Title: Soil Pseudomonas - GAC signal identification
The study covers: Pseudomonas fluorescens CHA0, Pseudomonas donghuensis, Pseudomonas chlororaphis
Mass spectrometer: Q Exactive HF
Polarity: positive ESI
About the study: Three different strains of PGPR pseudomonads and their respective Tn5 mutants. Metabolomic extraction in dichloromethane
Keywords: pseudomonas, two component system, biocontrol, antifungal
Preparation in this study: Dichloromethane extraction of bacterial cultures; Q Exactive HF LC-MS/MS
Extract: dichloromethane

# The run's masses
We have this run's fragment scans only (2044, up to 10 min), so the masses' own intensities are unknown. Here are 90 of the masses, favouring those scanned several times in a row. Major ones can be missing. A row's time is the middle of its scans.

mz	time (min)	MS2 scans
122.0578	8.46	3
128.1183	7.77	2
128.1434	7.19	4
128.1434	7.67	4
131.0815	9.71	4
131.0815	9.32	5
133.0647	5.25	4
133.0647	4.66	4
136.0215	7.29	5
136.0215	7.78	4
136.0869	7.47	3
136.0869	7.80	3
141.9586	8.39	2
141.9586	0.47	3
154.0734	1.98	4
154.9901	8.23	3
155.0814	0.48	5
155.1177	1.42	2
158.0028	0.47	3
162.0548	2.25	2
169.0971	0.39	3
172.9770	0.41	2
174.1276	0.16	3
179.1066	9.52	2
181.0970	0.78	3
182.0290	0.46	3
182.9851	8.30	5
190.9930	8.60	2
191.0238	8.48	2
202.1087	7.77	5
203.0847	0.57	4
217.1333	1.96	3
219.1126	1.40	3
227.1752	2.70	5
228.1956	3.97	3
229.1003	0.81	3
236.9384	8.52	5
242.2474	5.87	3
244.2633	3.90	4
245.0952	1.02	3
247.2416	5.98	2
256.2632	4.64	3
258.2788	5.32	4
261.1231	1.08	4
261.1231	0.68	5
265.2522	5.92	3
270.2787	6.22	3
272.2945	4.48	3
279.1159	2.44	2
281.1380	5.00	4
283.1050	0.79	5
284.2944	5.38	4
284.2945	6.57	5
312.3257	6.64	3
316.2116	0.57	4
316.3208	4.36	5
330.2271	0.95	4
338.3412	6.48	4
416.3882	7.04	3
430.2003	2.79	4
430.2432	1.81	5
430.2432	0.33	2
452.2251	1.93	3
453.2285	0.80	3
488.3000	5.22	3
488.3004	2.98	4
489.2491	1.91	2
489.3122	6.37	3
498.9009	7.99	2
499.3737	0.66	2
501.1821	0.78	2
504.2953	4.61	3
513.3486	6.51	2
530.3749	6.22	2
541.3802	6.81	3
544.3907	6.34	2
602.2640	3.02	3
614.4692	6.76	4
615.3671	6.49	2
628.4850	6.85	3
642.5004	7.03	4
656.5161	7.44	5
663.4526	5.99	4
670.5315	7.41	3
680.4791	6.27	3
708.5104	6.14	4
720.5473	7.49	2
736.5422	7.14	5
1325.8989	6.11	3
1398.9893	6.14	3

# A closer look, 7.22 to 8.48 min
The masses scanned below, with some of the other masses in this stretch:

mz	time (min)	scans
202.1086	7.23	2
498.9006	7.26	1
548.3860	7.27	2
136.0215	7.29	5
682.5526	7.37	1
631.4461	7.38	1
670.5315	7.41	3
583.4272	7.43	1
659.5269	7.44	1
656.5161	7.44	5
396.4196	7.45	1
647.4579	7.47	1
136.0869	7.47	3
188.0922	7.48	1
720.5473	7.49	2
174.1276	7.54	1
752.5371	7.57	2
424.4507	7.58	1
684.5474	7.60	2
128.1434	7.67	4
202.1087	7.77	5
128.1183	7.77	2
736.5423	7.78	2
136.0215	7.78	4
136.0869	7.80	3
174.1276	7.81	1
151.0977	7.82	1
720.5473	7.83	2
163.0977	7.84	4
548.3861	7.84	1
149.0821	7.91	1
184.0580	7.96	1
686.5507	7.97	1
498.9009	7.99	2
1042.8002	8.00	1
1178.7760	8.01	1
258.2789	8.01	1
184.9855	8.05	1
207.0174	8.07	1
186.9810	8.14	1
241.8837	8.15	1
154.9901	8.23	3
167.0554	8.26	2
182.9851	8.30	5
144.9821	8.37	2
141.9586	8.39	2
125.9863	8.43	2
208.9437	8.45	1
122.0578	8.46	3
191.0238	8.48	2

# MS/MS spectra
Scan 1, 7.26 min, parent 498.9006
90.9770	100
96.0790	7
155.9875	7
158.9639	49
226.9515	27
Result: Likely salt cluster ion. Confidence 0.96.

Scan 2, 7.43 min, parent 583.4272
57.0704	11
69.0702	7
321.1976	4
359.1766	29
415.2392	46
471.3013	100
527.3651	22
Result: Ion C37H60O3P+, likely [M+H]+ of C37H59O3P; structure open. Confidence 0.79.
Possible structures for C37H59O3P [M+H]+ (probability):
- 18% CCCCC(CC)COP1Oc2c(cc(C(C)(C)C)cc2C(C)(C)C)Cc2cc(C(C)(C)C)cc(C(C)(C)C)c2O1
- 11% CCCCCCCCOP1Oc2c(cc(C(C)(C)C)cc2C(C)(C)C)Cc2cc(C(C)(C)C)cc(C(C)(C)C)c2O1
- 3% CCCCCCCCOc1c(C(C)(C)C)cc(C(C)(C)C)c2c1Cc1cc(C(C)(C)C)cc(C(C)(C)C)c1OPO2
- 68% other
Peak assignments:
- 57.0704 C4H9+
- 69.0702 C5H9+
- 359.1766 C21H28O3P+
- 415.2392 C25H36O3P+
- 471.3013 C29H44O3P+
- 527.3651 C33H52O3P+

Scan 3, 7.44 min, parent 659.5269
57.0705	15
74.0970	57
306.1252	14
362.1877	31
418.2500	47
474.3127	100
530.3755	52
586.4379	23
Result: Formula candidates: C40H72N2O3P+ 0.17. Fragments with one fitting formula: 74.0970 C4H12N+.

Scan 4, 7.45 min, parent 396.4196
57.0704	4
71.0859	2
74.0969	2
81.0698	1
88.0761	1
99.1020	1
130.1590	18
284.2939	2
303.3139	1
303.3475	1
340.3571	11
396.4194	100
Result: Ion C26H54NO+, likely [M+H]+ of C26H53NO; structure open. Confidence 0.96. Class: Fatty Acyls.
Possible structures for C26H53NO [M+H]+ (probability):
- 35% N,N-dibutyloctadecanamide, CCCCCCCCCCCCCCCCCC(=O)N(CCCC)CCCC
- 7% N,N-bis(2-methylpropyl)octadecanamide, CCCCCCCCCCCCCCCCCC(=O)N(CC(C)C)CC(C)C
- 58% other
Peak assignments:
- 57.0704 C4H9+
- 71.0859 C5H11+
- 74.0969 C4H12N+
- 81.0698 C6H9+
- 88.0761 C4H10NO+
- 130.1590 C8H20N+
- 340.3571 C22H46NO+
- 396.4194 precursor

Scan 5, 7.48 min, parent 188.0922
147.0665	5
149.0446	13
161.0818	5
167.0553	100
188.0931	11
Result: Likely siloxane background ion. Confidence 0.95.

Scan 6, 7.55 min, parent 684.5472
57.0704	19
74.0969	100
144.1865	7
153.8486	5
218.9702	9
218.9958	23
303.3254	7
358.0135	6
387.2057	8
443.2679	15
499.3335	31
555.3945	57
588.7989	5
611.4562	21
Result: Fragments with one fitting formula: 74.0969 C4H12N+, 57.0704 C4H9+.

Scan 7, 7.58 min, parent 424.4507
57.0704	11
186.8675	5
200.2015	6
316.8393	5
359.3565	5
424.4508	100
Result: The ion is C28H58NO+. Confidence 0.95.
Possible structures for C28H57NO [M+H]+ (probability):
- 35% N-hexadecyldodecanamide, CCCCCCCCCCCCCCCCNC(=O)CCCCCCCCCCC
- 11% N-dodecylhexadecanamide, CCCCCCCCCCCCCCCC(=O)NCCCCCCCCCCCC
- 4% 2-(3-tert-butyl-2-methylundecan-2-yl)oxy-N-decylethanimine, CCCCCCCCCCN=CCOC(C)(C)C(CCCCCCCC)C(C)(C)C
- 50% other
Peak assignments:
- 57.0704 C4H9+
- 200.2015 C12H26NO+
- 424.4508 precursor

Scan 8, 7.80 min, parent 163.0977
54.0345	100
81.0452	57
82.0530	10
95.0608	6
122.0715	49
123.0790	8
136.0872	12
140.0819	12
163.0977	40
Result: The ion is C8H11N4+. Confidence 1.00.
Peak assignments:
- 54.0345 C3H4N+
- 81.0452 C4H5N2+
- 95.0608 C5H7N2+
- 122.0715 C6H8N3+
- 136.0872 C7H10N3+
- 163.0977 precursor

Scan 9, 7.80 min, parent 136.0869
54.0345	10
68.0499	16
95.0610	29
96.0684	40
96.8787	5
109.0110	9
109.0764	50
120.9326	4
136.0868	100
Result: The ion is C7H10N3+. Confidence 1.00.
Peak assignments:
- 54.0345 C3H4N+
- 68.0499 C4H6N+
- 95.0610 C5H7N2+
- 109.0764 C6H9N2+
- 136.0868 precursor

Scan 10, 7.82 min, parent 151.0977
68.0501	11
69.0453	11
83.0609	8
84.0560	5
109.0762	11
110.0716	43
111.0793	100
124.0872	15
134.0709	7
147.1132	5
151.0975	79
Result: The ion is C7H11N4+. Confidence 1.00.
Peak assignments:
- 68.0501 C4H6N+
- 69.0453 C3H5N2+
- 83.0609 C4H7N2+
- 84.0560 C3H6N3+
- 109.0762 C6H9N2+
- 110.0716 C5H8N3+
- 124.0872 C6H10N3+
- 134.0709 C7H8N3+
- 151.0975 precursor

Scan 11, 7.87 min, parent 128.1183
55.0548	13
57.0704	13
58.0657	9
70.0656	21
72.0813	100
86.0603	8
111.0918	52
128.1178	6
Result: Ion C6H14N3+, likely [M+H]+ of C6H13N3; structure open. Confidence 0.93.
Peak assignments:
- 55.0548 C4H7+
- 57.0704 C4H9+
- 58.0657 C3H8N+
- 70.0656 C4H8N+
- 72.0813 C4H10N+
- 111.0918 C6H11N2+
- 128.1178 precursor

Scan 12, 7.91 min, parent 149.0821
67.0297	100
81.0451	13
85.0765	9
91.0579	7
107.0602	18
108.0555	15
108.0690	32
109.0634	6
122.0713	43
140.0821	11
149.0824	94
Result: Ion C7H9N4+, likely [M+H]+ of C7H8N4; structure open. Confidence 0.88.
Possible structures for C7H8N4 [M+H]+ (probability):
- 15% (2,6-dimethylpyrimidin-4-yl)cyanamide, Cc1cc(NC#N)nc(C)n1
- 10% 5,7-dimethyl-[1,2,4]triazolo[1,5-a]pyrimidine, Cc1cc(C)n2ncnc2n1
- 5% 5,7-dimethyl-[1,2,4]triazolo[4,3-c]pyrimidine, Cc1cc2nncn2c(C)n1
- 3% 5,7-Dimethyl-[1,2,4]triazolo[4,3-a]pyrimidine, Cc1cc(C)n2cnnc2n1
- 67% other
Peak assignments:
- 67.0297 C3H3N2+
- 81.0451 C4H5N2+
- 107.0602 C6H7N2+
- 108.0555 C5H6N3+
- 108.0690 C6H8N2+•
- 122.0713 C6H8N3+
- 149.0824 precursor

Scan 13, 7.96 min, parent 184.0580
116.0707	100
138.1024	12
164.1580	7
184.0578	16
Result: Tentative composition C6H11NNaO4+. Confidence 0.51.
Possible structures for C6H11NO4 [M+Na]+ (probability):
- 34% Glutamic acid gamma methyl ester, COC(=O)CCC(N)C(=O)O
- 66% other
Peak assignments:
- 116.0707 C5H10NO2+
- 184.0578 precursor

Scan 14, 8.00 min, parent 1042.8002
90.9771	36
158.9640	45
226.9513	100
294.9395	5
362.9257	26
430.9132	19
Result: Likely salt cluster ion. Confidence 0.90.

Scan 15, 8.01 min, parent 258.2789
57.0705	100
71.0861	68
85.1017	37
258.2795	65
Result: The ion is C16H36NO+. Confidence 1.00.
Peak assignments:
- 57.0705 C4H9+
- 71.0861 C5H11+
- 85.1017 C6H13+
- 258.2795 precursor

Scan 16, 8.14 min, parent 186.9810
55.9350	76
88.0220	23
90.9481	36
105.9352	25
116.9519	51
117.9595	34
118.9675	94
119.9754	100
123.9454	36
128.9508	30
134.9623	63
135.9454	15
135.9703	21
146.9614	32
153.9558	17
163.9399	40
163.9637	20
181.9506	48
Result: Likely inorganic or metal-containing ion. Confidence 0.80.

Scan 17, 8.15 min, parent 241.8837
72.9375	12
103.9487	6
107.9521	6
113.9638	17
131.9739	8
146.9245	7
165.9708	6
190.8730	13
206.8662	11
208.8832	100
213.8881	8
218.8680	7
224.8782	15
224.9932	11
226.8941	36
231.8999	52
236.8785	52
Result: Likely inorganic or metal-containing ion. Confidence 0.80.

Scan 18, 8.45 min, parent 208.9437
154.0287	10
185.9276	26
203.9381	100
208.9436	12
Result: Likely inorganic or metal-containing ion. Confidence 0.80.

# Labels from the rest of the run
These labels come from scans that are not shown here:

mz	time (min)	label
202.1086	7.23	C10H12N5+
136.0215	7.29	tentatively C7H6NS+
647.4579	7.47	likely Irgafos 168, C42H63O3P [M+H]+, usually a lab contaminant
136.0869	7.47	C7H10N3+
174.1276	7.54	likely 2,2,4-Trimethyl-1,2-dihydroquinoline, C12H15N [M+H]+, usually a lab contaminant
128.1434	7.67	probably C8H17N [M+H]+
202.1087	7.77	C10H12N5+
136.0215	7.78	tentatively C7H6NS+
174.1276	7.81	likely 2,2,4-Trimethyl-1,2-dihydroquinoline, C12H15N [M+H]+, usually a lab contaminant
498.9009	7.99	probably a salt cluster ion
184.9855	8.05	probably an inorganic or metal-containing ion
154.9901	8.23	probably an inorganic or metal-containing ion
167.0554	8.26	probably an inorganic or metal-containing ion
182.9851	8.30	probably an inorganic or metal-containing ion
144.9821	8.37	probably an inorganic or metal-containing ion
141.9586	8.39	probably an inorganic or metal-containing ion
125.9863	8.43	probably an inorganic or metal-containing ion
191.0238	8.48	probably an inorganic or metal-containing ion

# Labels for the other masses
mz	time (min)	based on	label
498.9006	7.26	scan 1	probably a salt cluster ion
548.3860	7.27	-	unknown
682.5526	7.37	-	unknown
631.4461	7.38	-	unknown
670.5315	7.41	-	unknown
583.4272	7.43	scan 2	probably C37H59O3P [M+H]+
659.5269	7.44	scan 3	unknown
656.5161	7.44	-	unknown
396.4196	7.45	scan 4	probably C26H53NO [M+H]+
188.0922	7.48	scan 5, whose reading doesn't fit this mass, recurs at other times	unknown (perhaps background, or a peak's tail)
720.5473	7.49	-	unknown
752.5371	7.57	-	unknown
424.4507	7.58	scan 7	C28H58NO+
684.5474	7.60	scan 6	unknown
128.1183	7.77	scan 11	probably C6H13N3 [M+H]+
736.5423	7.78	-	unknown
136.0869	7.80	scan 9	C7H10N3+
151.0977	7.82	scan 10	C7H11N4+
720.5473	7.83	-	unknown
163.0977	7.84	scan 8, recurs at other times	C8H11N4+ (perhaps background, or a peak's tail)
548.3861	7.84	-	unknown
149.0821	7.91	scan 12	probably C7H8N4 [M+H]+
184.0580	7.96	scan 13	tentatively C6H11NNaO4+
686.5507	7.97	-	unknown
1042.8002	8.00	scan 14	probably a salt cluster ion
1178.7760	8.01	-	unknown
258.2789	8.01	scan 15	C16H36NO+
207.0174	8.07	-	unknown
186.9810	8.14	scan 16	probably an inorganic or metal-containing ion
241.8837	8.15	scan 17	probably an inorganic or metal-containing ion
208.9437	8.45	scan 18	probably an inorganic or metal-containing ion
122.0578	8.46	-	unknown